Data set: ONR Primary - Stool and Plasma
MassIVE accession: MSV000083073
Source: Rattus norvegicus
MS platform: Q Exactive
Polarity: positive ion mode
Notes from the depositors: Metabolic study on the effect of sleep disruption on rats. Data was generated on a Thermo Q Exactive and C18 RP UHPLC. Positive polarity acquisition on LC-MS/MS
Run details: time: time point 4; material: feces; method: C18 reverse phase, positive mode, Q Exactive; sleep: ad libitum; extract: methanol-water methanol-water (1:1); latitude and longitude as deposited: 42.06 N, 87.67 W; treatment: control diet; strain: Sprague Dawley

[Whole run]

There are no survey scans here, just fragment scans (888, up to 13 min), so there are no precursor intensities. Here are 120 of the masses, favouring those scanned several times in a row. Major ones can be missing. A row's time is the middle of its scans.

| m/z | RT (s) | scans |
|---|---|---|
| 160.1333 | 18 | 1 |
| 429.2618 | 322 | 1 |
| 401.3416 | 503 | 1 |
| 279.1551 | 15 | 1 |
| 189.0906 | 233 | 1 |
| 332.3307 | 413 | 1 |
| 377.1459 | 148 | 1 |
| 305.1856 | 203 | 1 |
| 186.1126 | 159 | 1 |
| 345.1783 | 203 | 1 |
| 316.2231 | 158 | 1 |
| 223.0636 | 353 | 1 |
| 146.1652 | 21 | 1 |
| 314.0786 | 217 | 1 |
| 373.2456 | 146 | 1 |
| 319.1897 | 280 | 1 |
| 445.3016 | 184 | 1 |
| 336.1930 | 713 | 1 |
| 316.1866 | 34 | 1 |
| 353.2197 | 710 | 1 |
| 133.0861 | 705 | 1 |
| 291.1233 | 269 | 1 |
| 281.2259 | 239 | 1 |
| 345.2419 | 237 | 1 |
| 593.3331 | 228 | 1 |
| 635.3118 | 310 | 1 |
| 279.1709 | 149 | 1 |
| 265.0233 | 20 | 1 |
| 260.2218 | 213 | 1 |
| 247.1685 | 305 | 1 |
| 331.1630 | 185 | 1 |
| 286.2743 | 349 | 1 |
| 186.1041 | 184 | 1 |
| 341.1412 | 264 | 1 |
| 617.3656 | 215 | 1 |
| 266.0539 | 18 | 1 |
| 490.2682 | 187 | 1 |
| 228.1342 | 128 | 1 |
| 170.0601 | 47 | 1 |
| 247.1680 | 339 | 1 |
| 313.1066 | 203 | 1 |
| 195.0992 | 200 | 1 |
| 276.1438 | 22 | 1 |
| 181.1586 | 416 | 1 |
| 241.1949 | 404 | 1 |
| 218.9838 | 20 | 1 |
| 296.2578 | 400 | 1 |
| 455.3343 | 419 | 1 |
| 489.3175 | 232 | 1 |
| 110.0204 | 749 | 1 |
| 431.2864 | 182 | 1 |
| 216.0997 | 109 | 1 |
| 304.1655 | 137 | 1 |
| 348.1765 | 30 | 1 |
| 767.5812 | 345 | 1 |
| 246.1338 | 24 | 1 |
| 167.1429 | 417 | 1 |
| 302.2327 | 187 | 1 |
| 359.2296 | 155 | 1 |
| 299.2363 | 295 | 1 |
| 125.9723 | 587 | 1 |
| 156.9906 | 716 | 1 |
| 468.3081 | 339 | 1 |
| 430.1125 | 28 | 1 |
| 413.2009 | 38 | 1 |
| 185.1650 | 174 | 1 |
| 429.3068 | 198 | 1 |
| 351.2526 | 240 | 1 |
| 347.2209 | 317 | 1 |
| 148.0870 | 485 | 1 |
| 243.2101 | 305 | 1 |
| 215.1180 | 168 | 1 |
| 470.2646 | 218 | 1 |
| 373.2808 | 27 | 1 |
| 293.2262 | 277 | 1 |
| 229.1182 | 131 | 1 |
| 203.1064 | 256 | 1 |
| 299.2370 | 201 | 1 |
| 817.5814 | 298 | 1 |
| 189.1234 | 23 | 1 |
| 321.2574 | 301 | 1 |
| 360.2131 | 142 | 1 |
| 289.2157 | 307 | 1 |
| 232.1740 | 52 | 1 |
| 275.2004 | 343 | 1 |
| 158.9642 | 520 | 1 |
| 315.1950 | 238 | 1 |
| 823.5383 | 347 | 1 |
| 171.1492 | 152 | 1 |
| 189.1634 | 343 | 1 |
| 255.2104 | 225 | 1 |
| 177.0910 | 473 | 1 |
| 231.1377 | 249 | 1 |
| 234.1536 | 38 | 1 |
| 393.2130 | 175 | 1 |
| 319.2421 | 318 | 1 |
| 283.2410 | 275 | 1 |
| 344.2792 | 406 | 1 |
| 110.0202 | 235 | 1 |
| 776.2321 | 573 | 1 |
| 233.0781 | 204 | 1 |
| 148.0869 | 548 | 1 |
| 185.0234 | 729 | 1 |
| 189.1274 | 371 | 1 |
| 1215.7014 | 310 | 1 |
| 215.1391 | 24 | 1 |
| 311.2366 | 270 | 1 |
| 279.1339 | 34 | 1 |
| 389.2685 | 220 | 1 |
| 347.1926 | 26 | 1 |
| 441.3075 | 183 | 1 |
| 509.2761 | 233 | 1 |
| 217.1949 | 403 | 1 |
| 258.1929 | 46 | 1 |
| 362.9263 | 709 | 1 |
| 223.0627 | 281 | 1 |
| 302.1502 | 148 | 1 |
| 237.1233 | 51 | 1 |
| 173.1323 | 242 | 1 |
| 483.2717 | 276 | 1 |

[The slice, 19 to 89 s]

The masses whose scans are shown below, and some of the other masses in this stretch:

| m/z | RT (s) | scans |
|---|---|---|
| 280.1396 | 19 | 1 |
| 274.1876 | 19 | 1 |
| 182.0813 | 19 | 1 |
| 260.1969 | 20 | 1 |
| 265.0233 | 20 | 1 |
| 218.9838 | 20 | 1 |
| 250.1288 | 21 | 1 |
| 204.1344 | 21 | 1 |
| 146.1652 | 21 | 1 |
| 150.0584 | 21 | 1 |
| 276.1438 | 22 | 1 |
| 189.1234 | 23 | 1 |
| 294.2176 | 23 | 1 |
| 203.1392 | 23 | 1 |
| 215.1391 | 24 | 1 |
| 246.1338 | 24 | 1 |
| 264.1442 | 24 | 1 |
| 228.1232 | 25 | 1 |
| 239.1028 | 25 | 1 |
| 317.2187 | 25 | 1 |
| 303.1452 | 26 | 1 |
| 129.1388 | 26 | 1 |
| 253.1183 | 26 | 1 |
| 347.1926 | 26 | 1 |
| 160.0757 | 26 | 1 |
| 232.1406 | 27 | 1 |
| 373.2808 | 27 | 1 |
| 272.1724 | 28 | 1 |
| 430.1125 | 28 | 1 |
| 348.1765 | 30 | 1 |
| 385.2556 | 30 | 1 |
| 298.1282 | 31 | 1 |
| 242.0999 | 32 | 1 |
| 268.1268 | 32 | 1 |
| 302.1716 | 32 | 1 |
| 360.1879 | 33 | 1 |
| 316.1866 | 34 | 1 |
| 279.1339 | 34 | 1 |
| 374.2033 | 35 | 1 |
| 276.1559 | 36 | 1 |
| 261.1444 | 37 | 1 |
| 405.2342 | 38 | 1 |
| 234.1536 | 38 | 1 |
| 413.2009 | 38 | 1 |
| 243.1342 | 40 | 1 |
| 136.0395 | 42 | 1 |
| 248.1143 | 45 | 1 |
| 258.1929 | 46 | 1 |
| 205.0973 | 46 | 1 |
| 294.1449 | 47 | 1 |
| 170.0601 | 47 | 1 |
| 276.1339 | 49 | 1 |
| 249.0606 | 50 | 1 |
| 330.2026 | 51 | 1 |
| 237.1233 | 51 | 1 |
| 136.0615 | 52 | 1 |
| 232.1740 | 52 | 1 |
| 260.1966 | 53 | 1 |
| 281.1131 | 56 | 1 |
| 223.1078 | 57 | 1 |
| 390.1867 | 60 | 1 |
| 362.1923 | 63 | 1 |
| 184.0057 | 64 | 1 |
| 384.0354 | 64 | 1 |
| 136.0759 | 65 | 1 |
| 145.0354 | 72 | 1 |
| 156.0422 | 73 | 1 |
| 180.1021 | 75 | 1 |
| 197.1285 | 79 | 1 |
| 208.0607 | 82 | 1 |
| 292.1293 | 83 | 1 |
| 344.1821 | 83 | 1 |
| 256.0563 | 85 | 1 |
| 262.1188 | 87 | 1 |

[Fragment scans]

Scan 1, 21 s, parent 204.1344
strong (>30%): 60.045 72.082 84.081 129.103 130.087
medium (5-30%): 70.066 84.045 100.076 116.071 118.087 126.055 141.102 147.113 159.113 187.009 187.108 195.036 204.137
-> Ion C8H18N3O3+, likely [M+H]+ of C8H17N3O3; structure open. Confidence 0.82. Likely class: Carboxylic acids and derivatives.
Chance of each structure for C8H17N3O3 [M+H]+: 21% GK dipeptide, NCCCCC(NC(=O)CN)C(=O)O | 79% not listed
Peak assignments: 60.045 = C2H6NO+ loss of C6H12N2O2 | 70.066 = C4H8N+ loss of C4H10N2O3 | 72.082 = C4H10N+ loss of C4H8N2O3 | 84.045 = C4H6NO+ loss of C4H12N2O2 | 84.081 = C5H10N+ loss of C3H8N2O3 | 100.076 = C5H10NO+ loss of C3H8N2O2 | 116.071 = C5H10NO2+ loss of C3H8N2O | 118.087 = C5H12NO2+ loss of C3H6N2O | 126.055 = C6H8NO2+ | 129.103 = C6H13N2O+ loss of C2H5NO2 | 130.087 = C6H12NO2+ loss of C2H6N2O | 141.102 = C7H13N2O+ loss of CH5NO2 | 147.113 = C6H15N2O2+ loss of C2H3NO | 159.113 = C7H15N2O2+ loss of CH3NO | 187.108 = C8H15N2O3+ loss of NH3 | 204.137 = precursor

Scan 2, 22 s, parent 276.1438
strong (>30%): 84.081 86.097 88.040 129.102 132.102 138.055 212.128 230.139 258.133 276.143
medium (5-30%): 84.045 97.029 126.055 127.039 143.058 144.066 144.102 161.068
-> Ion formula C12H22NO6+; adduct and structure open. Confidence 1.00.
Peak assignments: 84.045 = C4H6NO+ loss of C8H16O5 | 84.081 = C5H10N+ loss of C7H12O6 | 86.097 = C5H12N+ loss of C7H10O6 | 88.040 = C3H6NO2+ loss of C9H16O4 | 97.029 = C5H5O2+ loss of C7H17NO4 | 126.055 = C6H8NO2+ loss of C6H14O4 | 127.039 = C6H7O3+ loss of C6H15NO3 | 132.102 = C6H14NO2+ loss of C6H8O4 | 138.055 = C7H8NO2+ | 144.066 = C6H10NO3+ loss of C6H12O3 | 144.102 = C7H14NO2+ loss of C5H8O4 | 212.128 = C11H18NO3+ loss of CH2O2 + H2O | 230.139 = C11H20NO4+ loss of CH2O2 | 258.133 = C12H20NO5+ loss of H2O | 276.143 = precursor

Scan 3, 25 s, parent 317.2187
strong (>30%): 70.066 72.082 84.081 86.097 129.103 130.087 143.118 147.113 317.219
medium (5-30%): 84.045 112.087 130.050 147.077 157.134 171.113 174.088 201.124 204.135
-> Level 3: related to the [M+H]+ ion of leucylvalyllysine, CC(C)CC(N)C(=O)NC(C(=O)NC(CCCCN)C(=O)O)C(C)C, with -C3H6 (-42.0470 Da). Formula C14H28N4O4, [M+H]+. The link is tentative.
Peak assignments: 70.066 = C4H8N+ | 72.082 = C4H10N+ | 84.045 = C4H6NO+ | 84.081 = C5H10N+ | 86.097 = C5H12N+ | 129.103 = C6H13N2O+ loss of C8H16N2O3 | 130.050 = C5H8NO3+ loss of C9H21N3O | 130.087 = C6H12NO2+ loss of C8H17N3O2 | 143.118 = C7H15N2O+ loss of C7H14N2O3 | 147.077 = C5H11N2O3+ loss of C9H18N2O | 147.113 = C6H15N2O2+ loss of C8H14N2O2 | 171.113 = C8H15N2O2+ loss of C6H14N2O2 | 204.135 = C8H18N3O3+ loss of C6H11NO | 317.219 = precursor

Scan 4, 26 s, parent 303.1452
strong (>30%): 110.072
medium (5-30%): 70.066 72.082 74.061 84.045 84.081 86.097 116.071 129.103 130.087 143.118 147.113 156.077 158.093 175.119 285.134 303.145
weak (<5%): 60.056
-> Ion C15H19N4O3+, likely [M+H]+ of C15H18N4O3; structure open. Confidence 0.90. Likely class: Carboxylic acids and derivatives.
Chance of each structure for C15H18N4O3 [M+H]+: 17% Histidinyl-Phenylalanine, NC(Cc1cnc[nH]1)C(=O)NC(Cc1ccccc1)C(=O)O | 6% Phe-his, NC(Cc1ccccc1)C(=O)NC(Cc1cnc[nH]1)C(=O)O | 77% not listed
Peak assignments: 70.066 = C4H8N+ | 72.082 = C4H10N+ | 74.061 = C3H8NO+ | 84.045 = C4H6NO+ | 84.081 = C5H10N+ | 86.097 = C5H12N+ | 110.072 = C5H8N3+ loss of C10H11NO3 | 116.071 = C5H10NO2+ loss of C10H9N3O | 129.103 = C6H13N2O+ loss of C9H6N2O2 | 130.087 = C6H12NO2+ loss of C9H7N3O | 143.118 = C7H15N2O+ loss of C8H4N2O2 | 156.077 = C6H10N3O2+ loss of C9H9NO | 158.093 = C6H12N3O2+ loss of C9H7NO | 303.145 = precursor

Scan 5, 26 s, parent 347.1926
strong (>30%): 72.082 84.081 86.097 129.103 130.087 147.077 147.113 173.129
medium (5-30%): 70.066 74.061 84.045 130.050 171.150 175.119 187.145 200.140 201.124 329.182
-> Ion C14H27N4O6+, likely [M+H]+ of C14H26N4O6; structure open. Confidence 0.97. Likely class: Polypeptides.
Peak assignments: 70.066 = C4H8N+ | 72.082 = C4H10N+ | 74.061 = C3H8NO+ | 84.045 = C4H6NO+ | 84.081 = C5H10N+ | 86.097 = C5H12N+ | 129.103 = C6H13N2O+ | 130.050 = C5H8NO3+ | 130.087 = C6H12NO2+ | 147.077 = C5H11N2O3+ | 147.113 = C6H15N2O2+ | 171.150 = C9H19N2O+ loss of C5H8N2O5 | 173.129 = C8H17N2O2+ loss of C6H10N2O4 | 175.119 = C6H15N4O2+ loss of C8H12O4 | 187.145 = C9H19N2O2+ loss of C5H8N2O4 | 200.140 = C9H18N3O2+ loss of C5H9NO4 | 201.124 = C9H17N2O3+ loss of C5H10N2O3 | 329.182 = C14H25N4O5+ loss of H2O

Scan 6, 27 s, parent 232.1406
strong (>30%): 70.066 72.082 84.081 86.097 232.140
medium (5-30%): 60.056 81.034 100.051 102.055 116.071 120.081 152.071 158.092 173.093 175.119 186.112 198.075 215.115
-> Ion C8H18N5O3+, likely [M+H]+ of C8H17N5O3; structure open. Confidence 0.88. Likely class: Carboxylic acids and derivatives.
Chance of each structure for C8H17N5O3 [M+H]+: 33% Gly-Arg, N=C(N)NCCCC(NC(=O)CN)C(=O)O | 7% Arginylglycine, N=C(N)NCCCC(N)C(=O)NCC(=O)O | 60% not listed
Peak assignments: 70.066 = C4H8N+ loss of C4H10N4O3 | 72.082 = C4H10N+ loss of C4H8N4O3 | 81.034 = C5H5O+ loss of C3H13N5O2 | 84.081 = C5H10N+ loss of C3H8N4O3 | 86.097 = C5H12N+ loss of C3H6N4O3 | 100.051 = C3H6N3O+ loss of C5H12N2O2 | 102.055 = C4H8NO2+ loss of C4H10N4O | 116.071 = C5H10NO2+ loss of C3H8N4O | 158.092 = C6H12N3O2+ loss of C2H6N2O | 173.093 = C7H13N2O3+ loss of CH5N3 | 175.119 = C6H15N4O2+ loss of C2H3NO | 215.115 = C8H15N4O3+ loss of NH3 | 232.140 = precursor

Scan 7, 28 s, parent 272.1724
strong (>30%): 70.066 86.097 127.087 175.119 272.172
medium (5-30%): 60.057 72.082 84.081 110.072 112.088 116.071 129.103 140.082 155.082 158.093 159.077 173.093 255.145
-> Ion C11H22N5O3+, likely [M+H]+ of C11H21N5O3; structure open. Confidence 0.97.
Chance of each structure for C11H21N5O3 [M+H]+: 8% NC(N)=NCCCC(N)C(=O)N1CCCC1C(=O)O | 4% Prolylarginine, N=C(N)NCCCC(NC(=O)C1CCCN1)C(=O)O | 88% not listed
Peak assignments: 70.066 = C4H8N+ | 72.082 = C4H10N+ | 84.081 = C5H10N+ loss of C6H12N4O3 | 86.097 = C5H12N+ loss of C6H10N4O3 | 110.072 = C5H8N3+ loss of C6H14N2O3 | 112.088 = C5H10N3+ loss of C6H12N2O3 | 116.071 = C5H10NO2+ loss of C6H12N4O | 127.087 = C6H11N2O+ loss of C5H11N3O2 | 129.103 = C6H13N2O+ loss of C5H9N3O2 | 140.082 = C6H10N3O+ loss of C5H12N2O2 | 155.082 = C7H11N2O2+ loss of C4H11N3O | 158.093 = C6H12N3O2+ loss of C5H10N2O | 159.077 = C6H11N2O3+ loss of C5H11N3 | 173.093 = C7H13N2O3+ loss of C4H9N3 | 175.119 = C6H15N4O2+ loss of C5H7NO | 255.145 = C11H19N4O3+ loss of NH3 | 272.172 = precursor

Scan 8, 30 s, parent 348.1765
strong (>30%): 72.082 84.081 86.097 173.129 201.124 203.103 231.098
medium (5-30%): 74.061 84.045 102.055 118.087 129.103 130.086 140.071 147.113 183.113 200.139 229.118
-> Ion C14H26N3O7+, likely [M+H]+ of C14H25N3O7; structure open. Confidence 0.97. Likely class: Polypeptides.
Chance of each structure for C14H25N3O7 [M+H]+: 14% Leu-Ser-Glu, CC(C)CC(N)C(=O)NC(CO)C(=O)NC(CCC(=O)O)C(=O)O | 86% not listed
Peak assignments: 72.082 = C4H10N+ | 74.061 = C3H8NO+ | 84.045 = C4H6NO+ | 84.081 = C5H10N+ | 86.097 = C5H12N+ | 102.055 = C4H8NO2+ | 118.087 = C5H12NO2+ | 129.103 = C6H13N2O+ | 130.086 = C6H12NO2+ | 140.071 = C7H10NO2+ | 147.113 = C6H15N2O2+ | 173.129 = C8H17N2O2+ loss of C6H9NO5 | 183.113 = C9H15N2O2+ loss of C5H11NO5 | 200.139 = C9H18N3O2+ loss of C5H8O5 | 201.124 = C9H17N2O3+ loss of C5H9NO4 | 203.103 = C8H15N2O4+ loss of C6H11NO3 | 229.118 = C10H17N2O4+ loss of C4H9NO3 | 231.098 = C9H15N2O5+ loss of C5H11NO2

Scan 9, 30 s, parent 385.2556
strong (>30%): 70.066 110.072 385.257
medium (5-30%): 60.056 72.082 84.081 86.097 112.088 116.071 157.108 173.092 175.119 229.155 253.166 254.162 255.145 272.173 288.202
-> [M+H]+ of C17H32N6O4; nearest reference CCC(C)C(N)C(=O)N1CCCC1C(=O)NC(CCCN=C(N)N)C(=O)O, or a close isomer.
Peak assignments: 70.066 = C4H8N+ | 72.082 = C4H10N+ | 84.081 = C5H10N+ | 86.097 = C5H12N+ | 110.072 = C5H8N3+ | 112.088 = C5H10N3+ | 116.071 = C5H10NO2+ | 157.108 = C6H13N4O+ | 173.092 = C7H13N2O3+ | 175.119 = C6H15N4O2+ | 229.155 = C11H21N2O3+ loss of C6H12N4O | 254.162 = C11H20N5O2+ loss of C6H13NO2 | 255.145 = C11H19N4O3+ loss of C6H14N2O | 272.173 = C11H22N5O3+ loss of C6H11NO | 385.257 = precursor

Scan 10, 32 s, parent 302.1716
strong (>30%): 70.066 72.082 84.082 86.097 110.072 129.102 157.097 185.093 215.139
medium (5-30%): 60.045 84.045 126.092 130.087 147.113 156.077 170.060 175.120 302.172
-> Ion C13H24N3O5+, likely [M+H]+ of C13H23N3O5; structure open. Confidence 0.95. Likely class: Carboxylic acids and derivatives.
Chance of each structure for C13H23N3O5 [M+H]+: 15% Ser-Pro-Val, CC(C)C(NC(=O)C1CCCN1C(=O)C(N)CO)C(=O)O | 10% Ser-Val-Pro, CC(C)C(NC(=O)C(N)CO)C(=O)N1CCCC1C(=O)O | 7% Pro-Ser-Val, CC(C)C(NC(=O)C(CO)NC(=O)C1CCCN1)C(=O)O | 68% not listed
Peak assignments: 60.045 = C2H6NO+ | 70.066 = C4H8N+ | 72.082 = C4H10N+ | 84.045 = C4H6NO+ | 84.082 = C5H10N+ | 86.097 = C5H12N+ | 110.072 = C5H8N3+ loss of C8H16O5 | 126.092 = C7H12NO+ loss of C6H12N2O4 | 129.102 = C6H13N2O+ loss of C7H11NO4 | 130.087 = C6H12NO2+ loss of C7H12N2O3 | 147.113 = C6H15N2O2+ loss of C7H9NO3 | 156.077 = C6H10N3O2+ loss of C7H14O3 | 157.097 = C7H13N2O2+ loss of C6H11NO3 | 170.060 = C11H8NO+ | 185.093 = C8H13N2O3+ loss of C5H11NO2 | 215.139 = C10H19N2O3+ loss of C3H5NO2 | 302.172 = precursor

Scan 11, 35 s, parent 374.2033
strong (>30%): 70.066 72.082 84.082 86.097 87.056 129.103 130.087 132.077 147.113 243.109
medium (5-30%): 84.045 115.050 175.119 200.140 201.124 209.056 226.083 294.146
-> Ion C15H28N5O6+, likely [M+H]+ of C15H27N5O6; structure open. Confidence 0.96. Likely class: Polypeptides.
Chance of each structure for C15H27N5O6 [M+H]+: 9% Asn-Gln-Ile, CCC(C)C(NC(=O)C(CCC(N)=O)NC(=O)C(N)CC(N)=O)C(=O)O | 7% Asn-Gln-Leu, CC(C)CC(NC(=O)C(CCC(N)=O)NC(=O)C(N)CC(N)=O)C(=O)O | 84% not listed
Peak assignments: 70.066 = C4H8N+ | 72.082 = C4H10N+ | 84.045 = C4H6NO+ | 84.082 = C5H10N+ | 86.097 = C5H12N+ | 87.056 = C3H7N2O+ | 115.050 = C4H7N2O2+ | 129.103 = C6H13N2O+ | 130.087 = C6H12NO2+ | 132.077 = C4H10N3O2+ | 147.113 = C6H15N2O2+ | 175.119 = C6H15N4O2+ loss of C9H13NO4 | 200.140 = C9H18N3O2+ loss of C6H10N2O4 | 201.124 = C9H17N2O3+ loss of C6H11N3O3 | 226.083 = C9H12N3O4+ loss of C6H16N2O2 | 243.109 = C9H15N4O4+ loss of C6H13NO2 | 294.146 = C14H20N3O4+

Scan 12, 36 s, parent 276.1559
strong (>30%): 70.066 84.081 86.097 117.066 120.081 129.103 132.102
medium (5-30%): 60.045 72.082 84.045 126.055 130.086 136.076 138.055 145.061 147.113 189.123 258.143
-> Ion C11H22N3O5+, likely [M+H]+ of C11H21N3O5; structure open. Confidence 0.93. Likely class: Carboxylic acids and derivatives.
Peak assignments: 60.045 = C2H6NO+ | 70.066 = C4H8N+ | 72.082 = C4H10N+ | 84.045 = C4H6NO+ loss of C7H16N2O4 | 84.081 = C5H10N+ loss of C6H12N2O5 | 86.097 = C5H12N+ loss of C6H10N2O5 | 117.066 = C4H9N2O2+ loss of C7H13NO3 | 120.081 = C8H10N+ | 126.055 = C6H8NO2+ loss of C5H14N2O3 | 129.103 = C6H13N2O+ loss of C5H9NO4 | 130.086 = C6H12NO2+ loss of C5H10N2O3 | 132.102 = C6H14NO2+ loss of C5H8N2O3 | 136.076 = C8H10NO+ | 138.055 = C7H8NO2+ | 145.061 = C5H9N2O3+ loss of C6H13NO2 | 147.113 = C6H15N2O2+ loss of C5H7NO3 | 189.123 = C8H17N2O3+ loss of C3H5NO2

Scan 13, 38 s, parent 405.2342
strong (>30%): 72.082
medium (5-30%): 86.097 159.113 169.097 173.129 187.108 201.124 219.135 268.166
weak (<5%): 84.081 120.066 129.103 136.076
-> Ion C17H33N4O7+, likely [M+H]+ of C17H32N4O7; structure open. Confidence 0.98. Likely class: Polypeptides.
Chance of each structure for C17H32N4O7 [M+H]+: 14% CC(C)C(N)C(=O)NC(CO)C(=O)NC(C(=O)NC(C(=O)O)C(C)O)C(C)C (in silico) | 86% not listed
Peak assignments: 72.082 = C4H10N+ | 84.081 = C5H10N+ | 86.097 = C5H12N+ | 129.103 = C6H13N2O+ | 136.076 = C8H10NO+ | 159.113 = C7H15N2O2+ | 169.097 = C8H13N2O2+ | 173.129 = C8H17N2O2+ | 187.108 = C8H15N2O3+ | 201.124 = C9H17N2O3+ | 219.135 = C9H19N2O4+ loss of C8H14N2O3 | 268.166 = C13H22N3O3+ loss of C4H11NO4

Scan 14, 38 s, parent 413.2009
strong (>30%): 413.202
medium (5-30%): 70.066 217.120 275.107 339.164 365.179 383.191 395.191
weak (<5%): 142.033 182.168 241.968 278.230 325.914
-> Ion C16H30N4NaO7+, likely [M+Na]+ of C16H30N4O7; structure open. A better scan would help confirm this. Confidence 0.91.
Peak assignments: 70.066 = C4H8N+ | 217.120 = C12H18NaO2+ loss of C4H12N4O5 | 339.164 = C13H24N4NaO5+ loss of C3H6O2 | 365.179 = C15H26N4NaO5+ loss of CH4O2 | 383.191 = C15H28N4NaO6+ loss of CH2O | 395.191 = C16H28N4NaO6+ loss of H2O | 413.202 = precursor

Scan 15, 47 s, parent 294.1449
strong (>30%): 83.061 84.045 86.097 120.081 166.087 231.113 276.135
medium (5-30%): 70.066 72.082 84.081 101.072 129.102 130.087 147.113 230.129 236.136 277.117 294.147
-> Tentatively Gln-Phe, NC(=O)CCC(N)C(=O)NC(Cc1ccccc1)C(=O)O or a related isomer (C14H19N3O4, [M+H]+). Confidence 0.66.
Peak assignments: 70.066 = C4H8N+ | 72.082 = C4H10N+ | 83.061 = C4H7N2+ | 84.045 = C4H6NO+ | 84.081 = C5H10N+ | 86.097 = C5H12N+ | 101.072 = C4H9N2O+ loss of C10H11NO3 | 120.081 = C8H10N+ loss of C6H10N2O4 | 129.102 = C6H13N2O+ loss of C8H7NO3 | 130.087 = C6H12NO2+ loss of C8H8N2O2 | 147.113 = C6H15N2O2+ loss of C8H5NO2 | 166.087 = C9H12NO2+ loss of C5H8N2O2 | 230.129 = C13H16N3O+ loss of CH2O2 + H2O | 231.113 = C13H15N2O2+ loss of CH5NO2 | 276.135 = C14H18N3O3+ loss of H2O | 277.117 = C14H17N2O4+ loss of NH3 | 294.147 = precursor

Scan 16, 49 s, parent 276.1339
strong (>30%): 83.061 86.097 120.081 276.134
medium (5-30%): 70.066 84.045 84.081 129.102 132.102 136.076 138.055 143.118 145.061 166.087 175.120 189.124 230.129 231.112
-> Elutes with scan 15, and together they fit one molecule, C14H19N3O4, as [M+H]+ there and [M+H-H2O]+ here. That would make the ion C14H18N3O3+.
Peak assignments: 70.066 = C4H8N+ | 83.061 = C4H7N2+ loss of C10H11NO3 | 84.045 = C4H6NO+ loss of C10H12N2O2 | 84.081 = C5H10N+ loss of C9H8N2O3 | 86.097 = C5H12N+ loss of C9H6N2O3 | 120.081 = C8H10N+ loss of C6H8N2O3 | 129.102 = C6H13N2O+ loss of C8H5NO2 | 132.102 = C6H14NO2+ loss of C8H4N2O | 136.076 = C8H10NO+ loss of C6H8N2O2 | 138.055 = C7H8NO2+ loss of C7H10N2O | 145.061 = C5H9N2O3+ loss of C9H9N | 166.087 = C9H12NO2+ loss of C5H6N2O | 230.129 = C13H16N3O+ loss of CH2O2 | 231.112 = C13H15N2O2+ loss of CH3NO | 276.134 = precursor

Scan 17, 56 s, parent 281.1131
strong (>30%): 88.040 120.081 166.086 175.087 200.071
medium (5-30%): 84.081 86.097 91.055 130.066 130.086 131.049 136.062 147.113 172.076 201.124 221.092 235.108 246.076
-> Neutral formula C13H16N2O5 ([M+H]+); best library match Asp-Phe, SMILES c1ccccc1CC(NC(=O)C(N)CC(=O)O)C(=O)O. Belongs to Carboxylic acids and derivatives.
Peak assignments: 88.040 = C3H6NO2+ loss of C10H11NO3 | 91.055 = C7H7+ benzyl/tropylium | 120.081 = C8H10N+ phenylalanine immonium | 130.066 = C9H8N+ loss of C4H9NO5 | 131.049 = C9H7O+ loss of C4H10N2O4 | 166.086 = C9H12NO2+ loss of C4H5NO3 | 172.076 = C11H10NO+ loss of C2H7NO4 | 175.087 = C10H11N2O+ loss of C3H6O4 | 200.071 = C12H10NO2+ | 221.092 = C11H13N2O3+ loss of C2H4O2 | 235.108 = C12H15N2O3+ loss of CH2O2 | 246.076 = C13H12NO4+ loss of H2O + NH3

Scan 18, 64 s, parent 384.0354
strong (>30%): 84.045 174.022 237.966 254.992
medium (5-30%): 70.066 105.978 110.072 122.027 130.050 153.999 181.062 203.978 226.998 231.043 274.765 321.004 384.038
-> Ion formula probably C11H18N3O6S3+. Confidence 0.69.
Chance of each structure for C11H19N3O7S3 [M+H-H2O]+: 9% NC(CCC(=O)NC(CSSSCC(N)C(=O)O)C(=O)O)C(=O)O (in silico) | 8% NC(CSSSCC(N)C(=O)NC(CCC(=O)O)C(=O)O)C(=O)O (in silico) | 83% not listed
Peak assignments: 70.066 = C4H8N+ | 84.045 = C4H6NO+ | 105.978 = C2H4NS2+ | 110.072 = C5H8N3+ | 122.027 = C3H8NO2S+ | 130.050 = C5H8NO3+ | 153.999 = C3H8NO2S2+ | 174.022 = C6H8NO3S+ | 181.062 = C8H9N2O3+ | 203.978 = C6H6NO3S2+ loss of C5H12N2O3S | 226.998 = C5H11N2O2S3+ loss of C6H7NO4 | 231.043 = C8H11N2O4S+ loss of C3H7NO2S2 | 237.966 = C6H8NO3S3+ loss of C5H10N2O3 | 254.992 = C6H11N2O3S3+ loss of C5H7NO3 | 321.004 = C10H13N2O4S3+ loss of CH5NO2 | 384.038 = precursor

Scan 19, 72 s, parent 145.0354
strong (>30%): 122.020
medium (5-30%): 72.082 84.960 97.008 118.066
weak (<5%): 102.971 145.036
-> No confident match or formula.

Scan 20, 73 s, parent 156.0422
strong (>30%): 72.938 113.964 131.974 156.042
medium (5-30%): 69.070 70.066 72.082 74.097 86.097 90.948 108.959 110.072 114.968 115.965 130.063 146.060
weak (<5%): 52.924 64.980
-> Fragments with one fitting formula: 72.082 C4H10N+.

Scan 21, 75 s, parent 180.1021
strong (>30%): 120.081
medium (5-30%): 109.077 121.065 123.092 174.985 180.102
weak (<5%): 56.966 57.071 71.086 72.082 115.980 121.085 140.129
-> Tentatively Methyl l-phenylalaninate, COC(=O)C(N)Cc1ccccc1 (C10H13NO2, [M+H]+). Confidence 0.59.
Chance of each structure for C10H13NO2 [M+H]+: 59% Methyl l-phenylalaninate, COC(=O)C(N)Cc1ccccc1 | 41% not listed
Peak assignments: 71.086 = C5H11+ loss of C5H3NO2 | 120.081 = C8H10N+ loss of C2H4O2 | 121.065 = C8H9O+ loss of C2H5NO | 180.102 = precursor

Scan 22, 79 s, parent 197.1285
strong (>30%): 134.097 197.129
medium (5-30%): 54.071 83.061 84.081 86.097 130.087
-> Likely alpha-Amino-1H-pyrrole-1-hexanoic acid, NC(CCCCn1cccc1)C(=O)O (C10H16N2O2, [M+H]+). Confidence 0.70. Likely class: Carboxylic acids and derivatives.
Chance of each structure for C10H16N2O2 [M+H]+: 70% alpha-Amino-1H-pyrrole-1-hexanoic acid, NC(CCCCn1cccc1)C(=O)O | 30% not listed
Peak assignments: 83.061 = C4H7N2+ loss of C6H10O2 | 84.081 = C5H10N+ loss of C5H7NO2 | 86.097 = C5H12N+ loss of C5H5NO2 | 130.087 = C6H12NO2+ loss of C4H5N | 134.097 = C9H12N+ loss of CH5NO2 | 197.129 = precursor

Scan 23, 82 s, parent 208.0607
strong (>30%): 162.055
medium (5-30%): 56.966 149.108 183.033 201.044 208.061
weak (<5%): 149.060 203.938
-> Ion C10H10NO4+, likely [M+H]+ of C10H9NO4; structure open. Confidence 0.89.
Chance of each structure for C10H9NO4 [M+H]+: 7% JS-1, O=C(O)C1Cc2cc(O)c(O)cc2C=N1 | 6% O=C1NC(C(=O)O)Cc2ccc(O)cc21 | 3% 2-(5,6-dihydroxy-1H-indol-3-yl)acetic acid, O=C(O)Cc1c[nH]c2cc(O)c(O)cc12 | 84% not listed
Peak assignments: 149.060 = C9H9O2+ loss of CHNO2 | 162.055 = C9H8NO2+ loss of CH2O2 | 208.061 = precursor

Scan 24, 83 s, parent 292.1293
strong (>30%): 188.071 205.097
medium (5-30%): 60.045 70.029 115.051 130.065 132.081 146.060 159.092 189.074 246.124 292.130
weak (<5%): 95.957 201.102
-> [M+H]+ of C14H17N3O4; probably NC(CO)C(=O)NC(Cc1c[nH]c2ccccc12)C(=O)O or a near isomer. Confidence 0.73. Likely class: Carboxylic acids and derivatives.
Peak assignments: 60.045 = C2H6NO+ | 70.029 = C3H4NO+ | 115.051 = C4H7N2O2+ loss of C10H11NO2 | 130.065 = C9H8N+ loss of C5H10N2O4 | 132.081 = C9H10N+ loss of C5H8N2O4 | 146.060 = C9H8NO+ loss of C5H10N2O3 | 159.092 = C10H11N2+ loss of C4H7NO4 | 188.071 = C11H10NO2+ loss of C3H8N2O2 | 201.102 = C12H13N2O+ loss of C2H5NO3 | 205.097 = C11H13N2O2+ loss of C3H5NO2 | 246.124 = C13H16N3O2+ loss of CH2O2 | 292.130 = precursor

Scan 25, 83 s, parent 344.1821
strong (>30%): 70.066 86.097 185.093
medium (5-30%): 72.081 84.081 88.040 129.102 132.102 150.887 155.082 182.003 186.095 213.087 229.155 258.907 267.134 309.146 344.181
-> Tentatively Asp-Pro-Ile, CCC(C)C(NC(=O)C1CCCN1C(=O)C(N)CC(=O)O)C(=O)O or a related isomer (C15H25N3O6, [M+H]+). Confidence 0.52.
Chance of each structure for C15H25N3O6 [M+H]+: 24% Asp-Pro-Ile, CCC(C)C(NC(=O)C1CCCN1C(=O)C(N)CC(=O)O)C(=O)O | 16% Asp-Pro-Leu, CC(C)CC(NC(=O)C1CCCN1C(=O)C(N)CC(=O)O)C(=O)O | 60% not listed
Peak assignments: 70.066 = C4H8N+ | 72.081 = C4H10N+ | 84.081 = C5H10N+ | 86.097 = C5H12N+ | 88.040 = C3H6NO2+ | 129.102 = C6H13N2O+ | 132.102 = C6H14NO2+ | 155.082 = C7H11N2O2+ loss of C8H15NO4 | 185.093 = C8H13N2O3+ loss of C7H13NO3 | 213.087 = C9H13N2O4+ loss of C6H13NO2 | 229.155 = C11H21N2O3+ loss of C4H5NO3 | 267.134 = C13H19N2O4+ loss of C2H7NO2 | 309.146 = C15H21N2O5+ loss of H2O + NH3 | 344.181 = precursor

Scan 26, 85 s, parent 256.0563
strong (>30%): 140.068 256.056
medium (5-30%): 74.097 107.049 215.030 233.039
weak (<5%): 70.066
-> Unassigned.

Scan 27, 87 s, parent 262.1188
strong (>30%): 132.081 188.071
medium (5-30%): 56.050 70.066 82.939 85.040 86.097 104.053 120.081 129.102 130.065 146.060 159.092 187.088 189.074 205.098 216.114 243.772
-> [M+H]+ of C13H15N3O3; probably Glycyl-tryptophan, NCC(=O)NC(Cc1c[nH]c2ccccc12)C(=O)O or a near isomer. Confidence 0.71. Likely class: Carboxylic acids and derivatives.
Peak assignments: 56.050 = C3H6N+ | 70.066 = C4H8N+ loss of C9H8N2O3 | 85.040 = C3H5N2O+ loss of C10H11NO2 | 86.097 = C5H12N+ loss of C8H4N2O3 | 120.081 = C8H10N+ loss of C5H6N2O3 | 130.065 = C9H8N+ loss of C4H8N2O3 | 132.081 = C9H10N+ loss of C4H6N2O3 | 146.060 = C9H8NO+ loss of C4H8N2O2 | 159.092 = C10H11N2+ loss of C3H5NO3 | 187.088 = C11H11N2O+ loss of C2H5NO2 | 188.071 = C11H10NO2+ loss of C2H6N2O | 205.098 = C11H13N2O2+ loss of C2H3NO | 216.114 = C12H14N3O+ loss of CH2O2

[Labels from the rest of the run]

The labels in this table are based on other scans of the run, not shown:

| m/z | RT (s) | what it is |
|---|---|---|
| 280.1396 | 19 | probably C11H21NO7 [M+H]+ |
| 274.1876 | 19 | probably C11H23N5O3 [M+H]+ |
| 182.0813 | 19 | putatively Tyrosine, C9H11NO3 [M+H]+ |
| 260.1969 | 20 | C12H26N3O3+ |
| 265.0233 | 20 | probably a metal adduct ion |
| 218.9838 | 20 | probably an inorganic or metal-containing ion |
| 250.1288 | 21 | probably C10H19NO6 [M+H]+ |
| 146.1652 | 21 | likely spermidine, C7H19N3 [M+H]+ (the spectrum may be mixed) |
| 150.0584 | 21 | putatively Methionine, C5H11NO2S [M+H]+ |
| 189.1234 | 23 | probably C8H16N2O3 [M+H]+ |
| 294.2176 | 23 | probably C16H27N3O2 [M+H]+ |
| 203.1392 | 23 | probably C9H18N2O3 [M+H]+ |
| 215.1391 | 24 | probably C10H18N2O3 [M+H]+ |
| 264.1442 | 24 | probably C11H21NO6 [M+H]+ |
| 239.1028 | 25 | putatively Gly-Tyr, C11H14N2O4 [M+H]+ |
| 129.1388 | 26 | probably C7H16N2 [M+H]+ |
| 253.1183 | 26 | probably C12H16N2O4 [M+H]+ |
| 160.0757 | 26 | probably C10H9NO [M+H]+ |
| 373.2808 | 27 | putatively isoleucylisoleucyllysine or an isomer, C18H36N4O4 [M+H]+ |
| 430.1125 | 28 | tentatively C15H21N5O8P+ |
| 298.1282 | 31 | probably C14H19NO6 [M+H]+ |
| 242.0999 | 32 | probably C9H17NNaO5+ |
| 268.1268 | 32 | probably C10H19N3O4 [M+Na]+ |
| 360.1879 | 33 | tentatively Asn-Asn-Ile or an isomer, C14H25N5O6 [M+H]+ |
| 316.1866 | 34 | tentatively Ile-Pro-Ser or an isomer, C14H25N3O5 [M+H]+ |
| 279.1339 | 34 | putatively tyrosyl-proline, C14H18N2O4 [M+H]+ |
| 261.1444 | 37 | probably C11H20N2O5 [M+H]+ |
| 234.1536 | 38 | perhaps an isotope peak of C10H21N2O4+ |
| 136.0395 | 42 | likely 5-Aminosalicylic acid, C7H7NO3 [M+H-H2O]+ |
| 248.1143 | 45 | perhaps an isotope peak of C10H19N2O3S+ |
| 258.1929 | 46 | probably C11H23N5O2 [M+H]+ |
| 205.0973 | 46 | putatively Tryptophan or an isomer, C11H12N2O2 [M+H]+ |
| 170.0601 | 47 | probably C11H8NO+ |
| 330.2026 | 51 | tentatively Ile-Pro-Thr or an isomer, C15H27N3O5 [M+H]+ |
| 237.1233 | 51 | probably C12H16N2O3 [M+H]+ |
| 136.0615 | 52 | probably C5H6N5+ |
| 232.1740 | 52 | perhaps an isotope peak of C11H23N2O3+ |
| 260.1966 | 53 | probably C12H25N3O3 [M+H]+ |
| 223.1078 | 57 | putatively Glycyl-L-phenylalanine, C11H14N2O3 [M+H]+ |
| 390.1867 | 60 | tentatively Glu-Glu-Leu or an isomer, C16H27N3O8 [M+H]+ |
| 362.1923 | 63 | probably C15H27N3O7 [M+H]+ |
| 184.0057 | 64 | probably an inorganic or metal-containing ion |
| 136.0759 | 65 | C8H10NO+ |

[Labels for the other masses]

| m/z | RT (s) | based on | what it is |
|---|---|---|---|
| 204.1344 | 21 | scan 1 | probably C8H17N3O3 [M+H]+ |
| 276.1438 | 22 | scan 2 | C12H22NO6+ |
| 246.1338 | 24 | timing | probably [M+H-H2O]+ of the molecule that gives 264.1442 (C11H21NO6) |
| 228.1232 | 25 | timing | probably [M+H-2H2O]+ of the molecule that gives 264.1442 (C11H21NO6) |
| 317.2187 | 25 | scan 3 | probably C14H28N4O4 [M+H]+ |
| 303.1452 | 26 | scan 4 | probably C15H18N4O3 [M+H]+ |
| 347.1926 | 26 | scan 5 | probably C14H26N4O6 [M+H]+ |
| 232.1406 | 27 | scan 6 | probably C8H17N5O3 [M+H]+ |
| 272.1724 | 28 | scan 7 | probably C11H21N5O3 [M+H]+ |
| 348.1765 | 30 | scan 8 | probably C14H25N3O7 [M+H]+ |
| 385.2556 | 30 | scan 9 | tentatively CCC(C)C(N)C(=O)N1CCCC1C(=O)NC(CCCN=C(N)N)C(=O)O or an isomer, C17H32N6O4 [M+H]+ |
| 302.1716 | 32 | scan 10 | probably C13H23N3O5 [M+H]+ |
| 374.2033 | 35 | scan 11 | probably C15H27N5O6 [M+H]+ |
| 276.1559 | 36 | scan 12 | probably C11H21N3O5 [M+H]+ |
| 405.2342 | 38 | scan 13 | probably C17H32N4O7 [M+H]+ |
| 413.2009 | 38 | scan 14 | probably C16H30N4O7 [M+Na]+ |
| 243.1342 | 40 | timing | probably [M+H-H2O]+ of the molecule that gives 261.1444 (C11H20N2O5) |
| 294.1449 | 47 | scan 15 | tentatively Gln-Phe or an isomer, C14H19N3O4 [M+H]+ |
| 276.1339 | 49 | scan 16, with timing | probably [M+H-H2O]+ of the molecule that gives 294.1449 (tentatively Gln-Phe or an isomer) |
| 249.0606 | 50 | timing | probably [M+2Na-H]+ of the molecule that gives 205.0973 (putatively Tryptophan or an isomer) |
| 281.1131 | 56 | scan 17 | putatively Asp-Phe, C13H16N2O5 [M+H]+ |
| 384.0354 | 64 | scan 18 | tentatively C11H18N3O6S3+ |
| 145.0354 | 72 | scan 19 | unassigned |
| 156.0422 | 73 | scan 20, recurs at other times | unassigned (perhaps background, or a peak's tail) |
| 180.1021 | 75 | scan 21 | tentatively Methyl l-phenylalaninate, C10H13NO2 [M+H]+ |
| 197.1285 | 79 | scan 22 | likely alpha-Amino-1H-pyrrole-1-hexanoic acid, C10H16N2O2 [M+H]+ |
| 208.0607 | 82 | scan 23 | probably C10H9NO4 [M+H]+ |
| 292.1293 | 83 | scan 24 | likely NC(CO)C(=O)NC(Cc1c[nH]c2ccccc12)C(=O)O or an isomer, C14H17N3O4 [M+H]+ |
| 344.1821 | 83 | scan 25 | tentatively Asp-Pro-Ile or an isomer, C15H25N3O6 [M+H]+ |
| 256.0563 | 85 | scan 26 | unassigned |
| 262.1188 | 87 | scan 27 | likely Glycyl-tryptophan or an isomer, C13H15N3O3 [M+H]+ |

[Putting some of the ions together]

- At 24 s, 3 masses probably come from one molecule, C11H21NO6: 264.1442 [M+H]+, 246.1338 [M+H-H2O]+ and 228.1232 [M+H-2H2O]+.
- At 37 s, 2 masses probably come from one molecule, C11H20N2O5: 261.1444 [M+H]+ and 243.1342 [M+H-H2O]+.
- At 46 s, 2 masses probably come from one molecule, putatively Tryptophan or an isomer (C11H12N2O2): 205.0973 [M+H]+ and 249.0606 [M+2Na-H]+.
- At 47 s, 2 masses probably come from one molecule, tentatively Gln-Phe or an isomer (C14H19N3O4): 294.1449 [M+H]+ and 276.1339 [M+H-H2O]+.